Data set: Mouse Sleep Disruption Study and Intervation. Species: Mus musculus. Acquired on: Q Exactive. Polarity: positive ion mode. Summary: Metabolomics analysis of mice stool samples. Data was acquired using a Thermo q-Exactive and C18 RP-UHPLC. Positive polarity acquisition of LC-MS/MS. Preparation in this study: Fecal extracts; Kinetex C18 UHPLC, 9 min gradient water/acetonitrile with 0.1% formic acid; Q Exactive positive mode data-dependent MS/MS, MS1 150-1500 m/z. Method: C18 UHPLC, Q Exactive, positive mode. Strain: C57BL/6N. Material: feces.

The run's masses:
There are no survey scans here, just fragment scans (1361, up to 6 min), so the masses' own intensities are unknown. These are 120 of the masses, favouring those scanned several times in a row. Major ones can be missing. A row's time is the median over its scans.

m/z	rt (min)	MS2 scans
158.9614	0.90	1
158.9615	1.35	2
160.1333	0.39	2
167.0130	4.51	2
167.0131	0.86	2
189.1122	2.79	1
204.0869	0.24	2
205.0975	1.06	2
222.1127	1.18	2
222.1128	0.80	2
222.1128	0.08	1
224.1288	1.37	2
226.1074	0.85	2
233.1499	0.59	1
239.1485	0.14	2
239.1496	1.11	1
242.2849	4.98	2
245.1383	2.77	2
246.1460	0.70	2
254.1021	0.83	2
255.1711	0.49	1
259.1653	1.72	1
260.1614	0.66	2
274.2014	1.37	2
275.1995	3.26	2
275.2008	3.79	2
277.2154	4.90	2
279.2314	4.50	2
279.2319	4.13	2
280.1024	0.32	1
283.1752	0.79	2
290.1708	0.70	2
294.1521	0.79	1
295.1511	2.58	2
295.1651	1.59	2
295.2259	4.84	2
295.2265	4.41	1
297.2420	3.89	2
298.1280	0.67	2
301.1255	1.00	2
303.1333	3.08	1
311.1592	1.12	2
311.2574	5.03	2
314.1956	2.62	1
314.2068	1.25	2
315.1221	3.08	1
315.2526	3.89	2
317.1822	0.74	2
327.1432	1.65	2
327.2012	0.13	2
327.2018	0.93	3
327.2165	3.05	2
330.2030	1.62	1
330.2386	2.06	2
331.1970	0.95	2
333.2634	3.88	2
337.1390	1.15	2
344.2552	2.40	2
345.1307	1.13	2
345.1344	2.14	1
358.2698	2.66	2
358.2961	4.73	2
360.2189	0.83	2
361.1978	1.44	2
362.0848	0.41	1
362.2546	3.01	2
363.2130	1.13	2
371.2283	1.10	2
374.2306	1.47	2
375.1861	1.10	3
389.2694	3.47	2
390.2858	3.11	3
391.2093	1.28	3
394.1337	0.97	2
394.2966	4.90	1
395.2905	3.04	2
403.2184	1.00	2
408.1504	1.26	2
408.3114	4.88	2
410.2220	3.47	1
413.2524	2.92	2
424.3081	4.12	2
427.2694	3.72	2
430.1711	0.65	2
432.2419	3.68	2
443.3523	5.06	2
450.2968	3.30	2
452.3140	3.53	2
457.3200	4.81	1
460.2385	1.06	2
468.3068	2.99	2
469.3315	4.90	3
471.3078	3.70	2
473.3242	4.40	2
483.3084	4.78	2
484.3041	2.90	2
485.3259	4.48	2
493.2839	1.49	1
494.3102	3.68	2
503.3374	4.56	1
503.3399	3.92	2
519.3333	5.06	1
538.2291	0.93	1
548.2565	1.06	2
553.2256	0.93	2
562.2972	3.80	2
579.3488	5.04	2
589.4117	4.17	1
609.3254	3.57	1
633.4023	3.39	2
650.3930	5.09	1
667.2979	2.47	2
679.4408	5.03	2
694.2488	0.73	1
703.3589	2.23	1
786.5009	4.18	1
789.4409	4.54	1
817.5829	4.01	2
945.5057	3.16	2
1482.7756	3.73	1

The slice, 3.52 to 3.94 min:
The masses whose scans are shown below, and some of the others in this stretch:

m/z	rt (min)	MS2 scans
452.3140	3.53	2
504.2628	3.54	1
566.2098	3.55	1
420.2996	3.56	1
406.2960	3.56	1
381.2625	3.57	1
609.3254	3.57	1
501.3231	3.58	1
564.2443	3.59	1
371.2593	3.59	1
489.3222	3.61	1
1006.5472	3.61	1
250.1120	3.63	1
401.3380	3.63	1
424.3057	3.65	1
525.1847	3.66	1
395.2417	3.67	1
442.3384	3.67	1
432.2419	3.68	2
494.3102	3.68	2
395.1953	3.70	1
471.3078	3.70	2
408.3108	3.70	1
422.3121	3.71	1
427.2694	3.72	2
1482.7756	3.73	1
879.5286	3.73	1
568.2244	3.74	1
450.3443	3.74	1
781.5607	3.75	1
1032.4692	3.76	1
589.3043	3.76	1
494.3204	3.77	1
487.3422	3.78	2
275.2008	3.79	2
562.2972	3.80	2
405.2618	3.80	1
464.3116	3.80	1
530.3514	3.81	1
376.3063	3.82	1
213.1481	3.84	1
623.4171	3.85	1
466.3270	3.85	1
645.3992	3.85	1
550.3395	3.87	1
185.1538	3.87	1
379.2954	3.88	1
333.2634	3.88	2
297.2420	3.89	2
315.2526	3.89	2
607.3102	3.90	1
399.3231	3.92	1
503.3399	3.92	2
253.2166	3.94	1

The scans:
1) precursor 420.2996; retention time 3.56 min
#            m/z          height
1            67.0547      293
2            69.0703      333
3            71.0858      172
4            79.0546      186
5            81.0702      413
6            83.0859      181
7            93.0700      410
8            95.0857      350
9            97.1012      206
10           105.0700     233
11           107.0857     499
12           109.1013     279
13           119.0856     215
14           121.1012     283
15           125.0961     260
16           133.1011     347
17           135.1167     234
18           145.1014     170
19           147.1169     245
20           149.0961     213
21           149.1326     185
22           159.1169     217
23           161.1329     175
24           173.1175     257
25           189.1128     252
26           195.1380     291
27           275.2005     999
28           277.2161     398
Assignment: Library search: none. No confident formula. By mass alone: 161.1329 C12H17+, 159.1169 C12H15+, 149.1326 C11H17+, 147.1169 C11H15+, 145.1014 C11H13+, 135.1167 C10H15+, 133.1011 C10H13+, 121.1012 C9H13+, 119.0856 C9H11+, 109.1013 C8H13+, 107.0857 C8H11+, 105.0700 C8H9+, 97.1012 C7H13+, 95.0857 C7H11+, 93.0700 C7H9+, 83.0859 C6H11+, 81.0702 C6H9+, 79.0546 C6H7+, 71.0858 C5H11+, 69.0703 C5H9+, 67.0547 C5H7+.

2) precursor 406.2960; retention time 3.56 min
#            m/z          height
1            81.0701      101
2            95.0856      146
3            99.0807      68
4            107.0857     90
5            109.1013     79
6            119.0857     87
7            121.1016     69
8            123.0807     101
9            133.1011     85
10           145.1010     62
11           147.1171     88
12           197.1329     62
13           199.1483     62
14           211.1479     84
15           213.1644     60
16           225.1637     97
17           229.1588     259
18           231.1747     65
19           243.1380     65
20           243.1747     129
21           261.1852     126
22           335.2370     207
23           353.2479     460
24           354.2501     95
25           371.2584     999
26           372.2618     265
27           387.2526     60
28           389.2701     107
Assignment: Tentatively 3,12-Diketocholanic acid, CC(CCC(=O)O)C1CCC2C3CCC4CC(=O)CCC4(C)C3CC(=O)C12C or a related isomer (C24H36O4, [M+NH4]+). Estimated probability 0.50. Likely class: Steroids and steroid derivatives. A better scan would help confirm this.
Ranked candidates for C24H36O4 [M+NH4]+: 3,12-Diketocholanic acid, CC(CCC(=O)O)C1CCC2C3CCC4CC(=O)CCC4(C)C3CC(=O)C12C (0.39); 3,6-Diketocholanic acid, CC(CCC(=O)O)C1CCC2C3CC(=O)C4CC(=O)CCC4(C)C3CCC12C (0.05); not listed (0.56)
Assigned peaks: 389.2701 C24H37O4+ (NH3 lost); 371.2584 C24H35O3+ (H2O + NH3 lost); 353.2479 C24H33O2+ (2 H2O + NH3 lost); 335.2370 C24H31O+; 261.1852 C17H25O2+ (C7H15NO2 lost); 243.1747 C17H23O+ (C7H17NO3 lost); 231.1747 C16H23O+ (C8H17NO3 lost); 229.1588 C16H21O+ (C8H19NO3 lost); 213.1644 C16H21+ (C8H19NO4 lost); 211.1479 C16H19+; 199.1483 C15H19+; 197.1329 C15H17+; 147.1171 C11H15+; 145.1010 C11H13+; 133.1011 C10H13+; 123.0807 C8H11O+; 121.1016 C9H13+; 119.0857 C9H11+; 109.1013 C8H13+; 107.0857 C8H11+; 99.0807 C6H11O+; 95.0856 C7H11+; 81.0701 C6H9+

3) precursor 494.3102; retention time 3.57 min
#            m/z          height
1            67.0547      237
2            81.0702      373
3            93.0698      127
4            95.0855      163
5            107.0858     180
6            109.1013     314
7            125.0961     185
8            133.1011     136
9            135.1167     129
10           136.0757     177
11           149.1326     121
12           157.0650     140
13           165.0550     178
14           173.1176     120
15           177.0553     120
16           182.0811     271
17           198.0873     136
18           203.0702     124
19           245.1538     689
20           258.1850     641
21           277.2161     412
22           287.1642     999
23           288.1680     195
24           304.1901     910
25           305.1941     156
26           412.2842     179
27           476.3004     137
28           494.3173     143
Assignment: Likely formula C27H43NO7 ([M+H]+, ion C27H44NO7+). A better scan would help confirm this. Estimated probability 0.80.
Assigned peaks: 494.3173 C27H44NO7+ precursor; 476.3004 C27H42NO6+ (H2O lost); 412.2842 C26H38NO3+; 304.1901 C18H26NO3+ (C9H18O4 lost); 287.1642 C18H23O3+; 277.2161 C18H29O2+; 258.1850 C17H24NO+; 245.1538 C16H21O2+; 203.0702 C12H11O3+; 182.0811 C9H12NO3+; 177.0553 C10H9O3+; 173.1176 C9H17O3+; 165.0550 C9H9O3+; 157.0650 C11H9O+; 149.1326 C11H17+; 136.0757 C8H10NO+; 135.1167 C10H15+; 133.1011 C10H13+; 125.0961 C8H13O+; 109.1013 C8H13+; 107.0858 C8H11+; 95.0855 C7H11+; 93.0698 C7H9+; 81.0702 C6H9+; 67.0547 C5H7+

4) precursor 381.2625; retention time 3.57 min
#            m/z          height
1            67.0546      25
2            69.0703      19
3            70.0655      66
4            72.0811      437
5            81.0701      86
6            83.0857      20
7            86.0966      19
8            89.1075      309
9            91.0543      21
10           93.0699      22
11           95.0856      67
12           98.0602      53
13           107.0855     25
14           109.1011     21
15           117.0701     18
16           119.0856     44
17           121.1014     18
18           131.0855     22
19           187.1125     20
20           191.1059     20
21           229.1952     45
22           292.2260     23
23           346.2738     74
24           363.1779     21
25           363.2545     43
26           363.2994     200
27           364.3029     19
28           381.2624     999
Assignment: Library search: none. No confident formula. By mass alone: 131.0855 C10H11+, 119.0856 C9H11+, 107.0855 C8H11+, 95.0856 C7H11+, 93.0699 C7H9+, 89.1075 C4H13N2+, 81.0701 C6H9+, 72.0811 C4H10N+, 70.0655 C4H8N+, 67.0546 C5H7+. Commonly read as 70.0655 (proline immonium), though other structures fit.

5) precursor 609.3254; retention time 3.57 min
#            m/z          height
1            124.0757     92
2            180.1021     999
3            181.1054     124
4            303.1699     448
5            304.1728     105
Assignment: Tentative composition C33H45N4O7+. Estimated probability 0.87.
Assigned peaks: 303.1699 C17H23N2O3+; 180.1021 C10H14NO2+; 124.0757 C7H10NO+

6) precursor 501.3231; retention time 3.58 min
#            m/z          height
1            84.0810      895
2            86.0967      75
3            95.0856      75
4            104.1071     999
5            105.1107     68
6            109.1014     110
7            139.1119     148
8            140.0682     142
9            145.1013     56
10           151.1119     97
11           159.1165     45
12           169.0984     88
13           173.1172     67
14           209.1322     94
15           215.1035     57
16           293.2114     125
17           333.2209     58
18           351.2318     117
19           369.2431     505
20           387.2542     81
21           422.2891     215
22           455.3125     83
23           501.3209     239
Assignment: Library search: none. No confident formula. By mass alone: 145.1013 C11H13+, 109.1014 C8H13+, 104.1071 C5H14NO+, 95.0856 C7H11+, 86.0967 C5H12N+, 84.0810 C5H10N+. Commonly read as 104.1071 (choline), 84.0810 (lysine or pipecolate immonium), though other structures fit.

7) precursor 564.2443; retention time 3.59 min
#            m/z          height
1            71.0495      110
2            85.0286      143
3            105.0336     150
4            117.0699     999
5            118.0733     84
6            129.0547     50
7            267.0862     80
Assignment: Tentatively CC1OC(OCC2OC(OCC=Cc3ccccc3)C(O)C(O)C2OC(=O)c2ccccc2)C(O)C(O)C1O or a related isomer (C28H34O11, [M+NH4]+). Estimated probability 0.52. Likely class: Fatty Acyls.
Ranked candidates for C28H34O11 [M+NH4]+: CC1OC(OCC2OC(OCC=Cc3ccccc3)C(O)C(O)C2OC(=O)c2ccccc2)C(O)C(O)C1O (0.24); not listed (0.76)
Assigned peaks: 267.0862 C13H15O6+; 129.0547 C6H9O3+; 117.0699 C9H9+; 105.0336 C7H5O+; 85.0286 C4H5O2+; 71.0495 C4H7O+

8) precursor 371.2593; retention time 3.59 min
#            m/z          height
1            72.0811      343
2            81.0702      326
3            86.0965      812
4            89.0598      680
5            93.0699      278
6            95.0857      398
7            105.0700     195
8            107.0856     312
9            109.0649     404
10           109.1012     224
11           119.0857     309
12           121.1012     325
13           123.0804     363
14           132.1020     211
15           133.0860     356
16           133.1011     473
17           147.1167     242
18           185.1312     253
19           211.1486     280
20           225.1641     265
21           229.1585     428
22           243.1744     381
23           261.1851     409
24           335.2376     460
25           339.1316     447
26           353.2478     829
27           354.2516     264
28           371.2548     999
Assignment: Comes out with scan 2, and the two masses fit one molecule, C24H36O4, as [M+NH4]+ there and [M+H-H2O]+ here. Without that clue: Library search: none. No confident formula. Losses from the precursor: H2O to 353.2478, 2 H2O to 335.2376. By mass alone: 147.1167 C11H15+, 133.1011 C10H13+, 121.1012 C9H13+, 119.0857 C9H11+, 109.1012 C8H13+, 107.0856 C8H11+, 105.0700 C8H9+, 95.0857 C7H11+, 93.0699 C7H9+, 89.0598 C4H9O2+, 86.0965 C5H12N+, 81.0702 C6H9+, 72.0811 C4H10N+. Commonly read as 89.0598 (polyethylene glycol unit), 86.0965 (leucine or isoleucine immonium), though other structures fit.

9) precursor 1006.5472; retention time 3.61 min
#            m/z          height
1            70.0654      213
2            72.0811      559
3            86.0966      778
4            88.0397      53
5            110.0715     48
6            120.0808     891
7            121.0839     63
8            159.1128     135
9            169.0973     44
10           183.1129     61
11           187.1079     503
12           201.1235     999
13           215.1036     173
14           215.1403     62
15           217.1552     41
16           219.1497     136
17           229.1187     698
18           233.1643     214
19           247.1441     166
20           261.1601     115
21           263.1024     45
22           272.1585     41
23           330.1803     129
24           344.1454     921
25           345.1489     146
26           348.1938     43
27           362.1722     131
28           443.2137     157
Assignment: Likely formula C47H75N9O15 ([M+H]+, ion C47H76N9O15+). Estimated probability 0.71.
Assigned peaks: 263.1024 C13H15N2O4+; 261.1601 C15H21N2O2+; 247.1441 C14H19N2O2+; 233.1643 C14H21N2O+; 219.1497 C13H19N2O+; 217.1552 C10H21N2O3+; 215.1403 C10H19N2O3+; 201.1235 C9H17N2O3+; 187.1079 C8H15N2O3+; 183.1129 C9H15N2O2+; 169.0973 C8H13N2O2+; 159.1128 C7H15N2O2+; 120.0808 C8H10N+; 110.0715 C5H8N3+; 88.0397 C3H6NO2+; 86.0966 C5H12N+; 72.0811 C4H10N+; 70.0654 C4H8N+

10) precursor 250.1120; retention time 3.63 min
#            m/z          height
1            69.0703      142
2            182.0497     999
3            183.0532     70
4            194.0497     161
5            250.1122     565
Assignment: Tentatively N-(3-methylbut-2-enyl)-2-methylsulfanyl-7H-purin-6-amine, CSc1nc(NCC=C(C)C)c2[nH]cnc2n1 (C11H15N5S, [M+H]+). Estimated probability 0.62.
Ranked candidates for C11H15N5S [M+H]+: N-(3-methylbut-2-enyl)-2-methylsulfanyl-7H-purin-6-amine, CSc1nc(NCC=C(C)C)c2[nH]cnc2n1 (0.62); not listed (0.38)
Assigned peaks: 250.1122 C11H16N5S+ precursor; 194.0497 C7H8N5S+ (C4H8 lost); 182.0497 C6H8N5S+ (C5H8 lost); 69.0703 C5H9+ (C6H7N5S lost)

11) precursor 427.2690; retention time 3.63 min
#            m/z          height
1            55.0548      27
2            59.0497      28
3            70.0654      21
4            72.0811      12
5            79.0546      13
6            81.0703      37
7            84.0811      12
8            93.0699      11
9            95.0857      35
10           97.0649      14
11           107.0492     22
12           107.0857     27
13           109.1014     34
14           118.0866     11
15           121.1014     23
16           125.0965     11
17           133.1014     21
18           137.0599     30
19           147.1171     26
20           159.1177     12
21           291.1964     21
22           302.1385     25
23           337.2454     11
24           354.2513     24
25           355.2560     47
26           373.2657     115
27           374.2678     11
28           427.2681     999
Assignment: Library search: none. No confident formula. By mass alone: 159.1177 C12H15+, 147.1171 C11H15+, 133.1014 C10H13+, 125.0965 C8H13O+, 121.1014 C9H13+, 118.0866 C5H12NO2+, 109.1014 C8H13+, 107.0857 C8H11+, 95.0857 C7H11+, 93.0699 C7H9+, 84.0811 C5H10N+, 81.0703 C6H9+, 79.0546 C6H7+, 72.0811 C4H10N+, 70.0654 C4H8N+, 59.0497 C3H7O+, 55.0548 C4H7+. Commonly read as 70.0654 (proline immonium), though other structures fit.

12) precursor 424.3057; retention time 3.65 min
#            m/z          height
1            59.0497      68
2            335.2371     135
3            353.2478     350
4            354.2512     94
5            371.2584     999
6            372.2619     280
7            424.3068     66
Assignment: [M+NH4]+ of C24H38O5; probably 3-Dehydrocholic acid, CC(CCC(=O)O)C1CCC2C3C(O)CC4CC(=O)CCC4(C)C3CC(O)C12C or a near isomer. Estimated probability 0.88. Likely class: Steroids and steroid derivatives.
Ranked candidates for C24H38O5 [M+NH4]+: 3-Dehydrocholic acid, CC(CCC(=O)O)C1CCC2C3C(O)CC4CC(=O)CCC4(C)C3CC(O)C12C (0.39); not listed (0.61)
Assigned peaks: 424.3068 C24H42NO5+ precursor; 371.2584 C24H35O3+ (2 H2O + NH3 lost); 353.2478 C24H33O2+; 335.2371 C24H31O+; 59.0497 C3H7O+

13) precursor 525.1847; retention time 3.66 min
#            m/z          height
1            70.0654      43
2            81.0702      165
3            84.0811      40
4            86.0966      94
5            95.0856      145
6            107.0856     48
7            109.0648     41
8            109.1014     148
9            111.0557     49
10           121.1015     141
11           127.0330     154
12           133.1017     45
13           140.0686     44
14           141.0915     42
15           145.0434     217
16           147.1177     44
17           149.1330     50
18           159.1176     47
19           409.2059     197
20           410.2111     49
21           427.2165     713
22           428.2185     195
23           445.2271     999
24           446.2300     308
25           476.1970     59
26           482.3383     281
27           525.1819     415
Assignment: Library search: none. No confident formula. Losses from the precursor: SO3 to 445.2271. By mass alone: 149.1330 C11H17+, 121.1015 C9H13+, 109.1014 C8H13+, 95.0856 C7H11+, 86.0966 C5H12N+, 81.0702 C6H9+.

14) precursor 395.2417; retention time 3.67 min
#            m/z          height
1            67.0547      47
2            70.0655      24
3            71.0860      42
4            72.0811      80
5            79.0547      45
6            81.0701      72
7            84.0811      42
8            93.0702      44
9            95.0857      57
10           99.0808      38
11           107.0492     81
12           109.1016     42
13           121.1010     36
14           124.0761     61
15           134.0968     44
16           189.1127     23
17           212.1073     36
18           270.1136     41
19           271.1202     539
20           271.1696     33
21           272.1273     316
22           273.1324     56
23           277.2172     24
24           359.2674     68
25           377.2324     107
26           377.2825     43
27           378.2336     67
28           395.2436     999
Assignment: Tentative composition C20H36NaO6+. A better scan would help confirm this.

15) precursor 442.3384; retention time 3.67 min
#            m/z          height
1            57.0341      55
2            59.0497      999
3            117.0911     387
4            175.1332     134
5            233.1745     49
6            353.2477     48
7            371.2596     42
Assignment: [M+NH4]+ of C21H44O8, probably PPG (7), CC(O)COC(C)COC(C)COC(C)COC(C)COC(C)COC(C)CO. Estimated probability 0.84.
Ranked candidates for C21H44O8 [M+NH4]+: PPG (7), CC(O)COC(C)COC(C)COC(C)COC(C)COC(C)COC(C)CO (0.84); CC(O)COCC(C)OCC(C)OCC(C)OCC(C)OCC(C)OCC(C)O (0.03); not listed (0.13)
Assigned peaks: 233.1745 C12H25O4+; 175.1332 C9H19O3+; 117.0911 C6H13O2+; 59.0497 C3H7O+; 57.0341 C3H5O+

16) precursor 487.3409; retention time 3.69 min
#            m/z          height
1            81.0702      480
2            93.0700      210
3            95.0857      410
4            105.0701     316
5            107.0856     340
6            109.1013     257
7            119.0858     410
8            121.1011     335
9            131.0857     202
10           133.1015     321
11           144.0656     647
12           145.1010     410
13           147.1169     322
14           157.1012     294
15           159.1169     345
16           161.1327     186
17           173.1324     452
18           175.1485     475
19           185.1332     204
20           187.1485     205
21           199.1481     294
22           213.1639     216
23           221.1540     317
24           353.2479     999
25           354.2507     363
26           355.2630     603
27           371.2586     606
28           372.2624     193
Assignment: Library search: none. No confident formula. By mass alone: 173.1324 C13H17+, 161.1327 C12H17+, 159.1169 C12H15+, 157.1012 C12H13+, 147.1169 C11H15+, 145.1010 C11H13+, 144.0656 C6H10NO3+, 133.1015 C10H13+, 131.0857 C10H11+, 121.1011 C9H13+, 119.0858 C9H11+, 109.1013 C8H13+, 107.0856 C8H11+, 105.0701 C8H9+, 95.0857 C7H11+, 93.0700 C7H9+, 81.0702 C6H9+.

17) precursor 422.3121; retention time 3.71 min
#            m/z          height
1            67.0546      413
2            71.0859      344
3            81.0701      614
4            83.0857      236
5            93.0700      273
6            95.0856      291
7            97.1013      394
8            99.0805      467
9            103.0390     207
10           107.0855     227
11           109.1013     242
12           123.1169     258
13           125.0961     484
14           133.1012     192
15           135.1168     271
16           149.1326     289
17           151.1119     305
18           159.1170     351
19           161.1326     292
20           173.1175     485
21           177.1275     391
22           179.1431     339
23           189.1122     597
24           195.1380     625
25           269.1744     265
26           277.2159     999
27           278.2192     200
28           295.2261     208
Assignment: Likely the lipid MG 18:1;O3 (C21H40O7, [M+NH4]+). Estimated probability 0.84.
Assigned peaks: 295.2261 C18H31O3+; 277.2159 C18H29O2+; 195.1380 C12H19O2+; 189.1122 C9H17O4+; 179.1431 C12H19O+; 177.1275 C12H17O+; 173.1175 C9H17O3+; 161.1326 C12H17+; 159.1170 C12H15+; 151.1119 C10H15O+; 149.1326 C11H17+; 135.1168 C10H15+; 133.1012 C10H13+; 125.0961 C8H13O+; 123.1169 C9H15+; 109.1013 C8H13+; 107.0855 C8H11+; 103.0390 C4H7O3+; 99.0805 C6H11O+; 97.1013 C7H13+; 95.0856 C7H11+; 93.0700 C7H9+; 83.0857 C6H11+; 81.0701 C6H9+; 71.0859 C5H11+; 67.0546 C5H7+

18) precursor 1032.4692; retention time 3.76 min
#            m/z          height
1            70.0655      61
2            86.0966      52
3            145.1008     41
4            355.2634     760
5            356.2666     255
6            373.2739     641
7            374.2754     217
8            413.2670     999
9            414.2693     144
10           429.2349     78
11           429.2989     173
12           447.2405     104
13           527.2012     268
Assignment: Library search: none. No confident formula. By mass alone: 86.0966 C5H12N+, 70.0655 C4H8N+.

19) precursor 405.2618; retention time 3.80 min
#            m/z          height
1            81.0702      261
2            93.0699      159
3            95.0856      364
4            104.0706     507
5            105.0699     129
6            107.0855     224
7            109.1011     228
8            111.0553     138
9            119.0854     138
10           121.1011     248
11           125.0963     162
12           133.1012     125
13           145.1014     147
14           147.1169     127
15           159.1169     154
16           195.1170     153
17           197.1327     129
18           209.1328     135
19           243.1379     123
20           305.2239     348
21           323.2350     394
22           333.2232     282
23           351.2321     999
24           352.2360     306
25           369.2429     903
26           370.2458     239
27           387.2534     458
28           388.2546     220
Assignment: Likely formula C24H36O5 ([M+H]+, ion C24H37O5+). Estimated probability 0.97. Likely class: Steroids and steroid derivatives.
Ranked candidates for C24H36O5 [M+H]+: 3alpha,11-Dihydroxy-12-oxo-5beta-chol-9(11)-en-24-oic Acid, CC(CCC(=O)O)C1CCC2C3CCC4CC(O)CCC4(C)C3=C(O)C(=O)C12C (0.18); 7beta-hydroxy-3,12-dioxo-5beta-cholan-24-oate, CC(CCC(=O)O)C1CCC2C3C(O)CC4CC(=O)CCC4(C)C3CC(=O)C12C (0.12); not listed (0.70)
Assigned peaks: 387.2534 C24H35O4+ (H2O lost); 369.2429 C24H33O3+ (2 H2O lost); 351.2321 C24H31O2+ (3 H2O lost); 333.2232 C24H29O+; 243.1379 C16H19O2+ (C8H18O3 lost); 209.1328 C16H17+; 197.1327 C15H17+; 195.1170 C15H15+; 159.1169 C12H15+; 147.1169 C11H15+; 145.1014 C11H13+; 133.1012 C10H13+; 125.0963 C8H13O+; 121.1011 C9H13+; 119.0854 C9H11+; 109.1011 C8H13+; 107.0855 C8H11+; 105.0699 C8H9+; 95.0856 C7H11+; 93.0699 C7H9+; 81.0702 C6H9+

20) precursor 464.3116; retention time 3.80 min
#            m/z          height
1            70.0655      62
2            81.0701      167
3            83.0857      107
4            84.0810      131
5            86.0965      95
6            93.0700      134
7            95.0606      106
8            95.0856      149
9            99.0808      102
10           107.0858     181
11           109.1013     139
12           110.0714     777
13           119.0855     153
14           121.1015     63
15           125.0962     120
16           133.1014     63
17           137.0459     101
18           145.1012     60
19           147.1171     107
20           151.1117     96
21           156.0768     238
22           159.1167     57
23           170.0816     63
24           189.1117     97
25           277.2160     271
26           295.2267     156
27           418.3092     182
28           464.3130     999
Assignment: Ion formula C25H42N3O5+; adduct and structure open. A better scan would help confirm this. Estimated probability 0.90.
Assigned peaks: 464.3130 C25H42N3O5+ precursor; 418.3092 C24H40N3O3+ (CH2O2 lost); 295.2267 C18H31O3+ (C7H11N3O2 lost); 277.2160 C18H29O2+ (C7H13N3O3 lost); 189.1117 C9H17O4+; 170.0816 C8H12NO3+; 159.1167 C12H15+; 156.0768 C6H10N3O2+; 151.1117 C10H15O+; 147.1171 C11H15+; 145.1012 C11H13+; 133.1014 C10H13+; 125.0962 C8H13O+; 121.1015 C9H13+; 119.0855 C9H11+; 110.0714 C5H8N3+; 109.1013 C8H13+; 107.0858 C8H11+; 99.0808 C6H11O+; 95.0856 C7H11+; 95.0606 C5H7N2+; 93.0700 C7H9+; 86.0965 C5H12N+; 84.0810 C5H10N+; 83.0857 C6H11+; 81.0701 C6H9+; 70.0655 C4H8N+

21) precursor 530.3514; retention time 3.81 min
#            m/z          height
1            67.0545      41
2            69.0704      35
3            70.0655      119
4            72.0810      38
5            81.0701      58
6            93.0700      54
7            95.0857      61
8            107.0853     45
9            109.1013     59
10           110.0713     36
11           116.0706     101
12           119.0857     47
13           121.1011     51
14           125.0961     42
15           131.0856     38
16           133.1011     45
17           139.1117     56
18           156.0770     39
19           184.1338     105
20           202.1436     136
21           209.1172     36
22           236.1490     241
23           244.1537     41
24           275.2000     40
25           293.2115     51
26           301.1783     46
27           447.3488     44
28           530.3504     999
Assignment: Tentative composition C28H52NO6S+. Estimated probability 0.56.
Assigned peaks: 530.3504 C28H52NO6S+ precursor; 293.2115 C18H29O3+; 275.2000 C18H27O2+; 244.1537 C12H22NO4+; 236.1490 C10H22NO5+; 209.1172 C12H17O3+; 202.1436 C10H20NO3+; 184.1338 C10H18NO2+; 139.1117 C9H15O+; 133.1011 C10H13+; 131.0856 C10H11+; 125.0961 C8H13O+; 121.1011 C9H13+; 119.0857 C9H11+; 116.0706 C5H10NO2+; 109.1013 C8H13+; 107.0853 C8H11+; 95.0857 C7H11+; 93.0700 C7H9+; 81.0701 C6H9+; 72.0810 C4H10N+; 70.0655 C4H8N+; 69.0704 C5H9+; 67.0545 C5H7+

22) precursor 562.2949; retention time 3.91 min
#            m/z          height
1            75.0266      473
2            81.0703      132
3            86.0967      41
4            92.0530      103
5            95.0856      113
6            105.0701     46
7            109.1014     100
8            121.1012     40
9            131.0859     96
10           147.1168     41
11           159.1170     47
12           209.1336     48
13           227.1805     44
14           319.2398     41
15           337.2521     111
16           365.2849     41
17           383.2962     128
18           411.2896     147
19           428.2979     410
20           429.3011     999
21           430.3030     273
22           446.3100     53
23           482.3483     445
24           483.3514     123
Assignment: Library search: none. No confident formula. By mass alone: 131.0859 C10H11+, 109.1014 C8H13+, 95.0856 C7H11+, 81.0703 C6H9+.

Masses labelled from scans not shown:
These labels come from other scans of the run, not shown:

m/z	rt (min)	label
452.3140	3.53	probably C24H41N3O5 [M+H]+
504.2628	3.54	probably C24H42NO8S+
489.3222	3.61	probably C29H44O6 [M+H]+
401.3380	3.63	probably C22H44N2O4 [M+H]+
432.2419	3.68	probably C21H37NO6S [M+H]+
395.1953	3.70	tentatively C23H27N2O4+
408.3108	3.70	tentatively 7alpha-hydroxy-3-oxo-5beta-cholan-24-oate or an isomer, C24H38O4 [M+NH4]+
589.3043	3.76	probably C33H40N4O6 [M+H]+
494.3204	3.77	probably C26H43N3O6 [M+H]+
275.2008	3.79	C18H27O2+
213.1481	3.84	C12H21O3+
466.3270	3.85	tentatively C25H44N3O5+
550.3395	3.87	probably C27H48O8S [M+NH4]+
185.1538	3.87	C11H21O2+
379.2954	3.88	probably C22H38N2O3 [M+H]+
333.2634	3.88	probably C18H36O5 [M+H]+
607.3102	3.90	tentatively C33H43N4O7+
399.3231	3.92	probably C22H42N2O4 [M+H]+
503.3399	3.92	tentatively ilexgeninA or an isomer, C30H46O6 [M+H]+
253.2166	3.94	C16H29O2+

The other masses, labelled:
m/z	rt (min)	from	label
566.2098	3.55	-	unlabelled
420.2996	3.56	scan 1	unlabelled
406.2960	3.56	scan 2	tentatively 3,12-Diketocholanic acid or an isomer, C24H36O4 [M+NH4]+
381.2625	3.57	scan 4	unlabelled
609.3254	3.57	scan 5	tentatively C33H45N4O7+
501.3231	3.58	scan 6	unlabelled
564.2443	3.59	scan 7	tentatively CC1OC(OCC2OC(OCC=Cc3ccccc3)C(O)C(O)C2OC(=O)c2ccccc2)C(O)C(O)C1O or an isomer, C28H34O11 [M+NH4]+
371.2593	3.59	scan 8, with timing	probably [M+H-H2O]+ of the molecule that gives 406.2960 (tentatively 3,12-Diketocholanic acid or an isomer)
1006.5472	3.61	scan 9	probably C47H75N9O15 [M+H]+
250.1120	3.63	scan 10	tentatively N-(3-methylbut-2-enyl)-2-methylsulfanyl-7H-purin-6-amine, C11H15N5S [M+H]+
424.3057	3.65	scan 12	likely 3-Dehydrocholic acid or an isomer, C24H38O5 [M+NH4]+
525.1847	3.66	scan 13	unlabelled
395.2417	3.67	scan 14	tentatively C20H36NaO6+
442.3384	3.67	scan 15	likely PPG (7), C21H44O8 [M+NH4]+, usually a lab contaminant
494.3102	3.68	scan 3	probably C27H43NO7 [M+H]+
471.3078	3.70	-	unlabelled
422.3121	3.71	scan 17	likely MG 18:1;O3, C21H40O7 [M+NH4]+
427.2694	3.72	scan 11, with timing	probably [M+Na]+ of the molecule that gives 422.3121 (likely MG 18:1;O3)
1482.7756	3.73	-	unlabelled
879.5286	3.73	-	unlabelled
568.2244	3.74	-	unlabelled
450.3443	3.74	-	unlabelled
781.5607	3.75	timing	probably [2M+H]+ of the molecule that gives 408.3108 (tentatively 7alpha-hydroxy-3-oxo-5beta-cholan-24-oate or an isomer)
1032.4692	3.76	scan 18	unlabelled
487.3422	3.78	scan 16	unlabelled
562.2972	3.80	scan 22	unlabelled
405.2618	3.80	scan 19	probably C24H36O5 [M+H]+
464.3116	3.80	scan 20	probably C25H42N3O5+
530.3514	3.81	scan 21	tentatively C28H52NO6S+
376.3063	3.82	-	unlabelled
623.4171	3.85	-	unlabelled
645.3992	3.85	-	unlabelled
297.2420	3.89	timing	probably [M+H-2H2O]+ of the molecule that gives 333.2634 (C18H36O5)
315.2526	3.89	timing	probably [M+H-H2O]+ of the molecule that gives 333.2634 (C18H36O5)

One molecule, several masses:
- At 3.56 min, 2 masses probably come from one molecule, tentatively 3,12-Diketocholanic acid or an isomer (C24H36O4): 406.2960 [M+NH4]+ and 371.2593 [M+H-H2O]+.
- At 3.70 min, 2 masses probably come from one molecule, tentatively 7alpha-hydroxy-3-oxo-5beta-cholan-24-oate or an isomer (C24H38O4): 408.3108 [M+NH4]+ and 781.5607 [2M+H]+.
- At 3.71 min, 2 masses probably come from one molecule, likely MG 18:1;O3 (C21H40O7): 422.3121 [M+NH4]+ and 427.2694 [M+Na]+.
- At 3.88 min, 3 masses probably come from one molecule, C18H36O5: 333.2634 [M+H]+, 315.2526 [M+H-H2O]+ and 297.2420 [M+H-2H2O]+.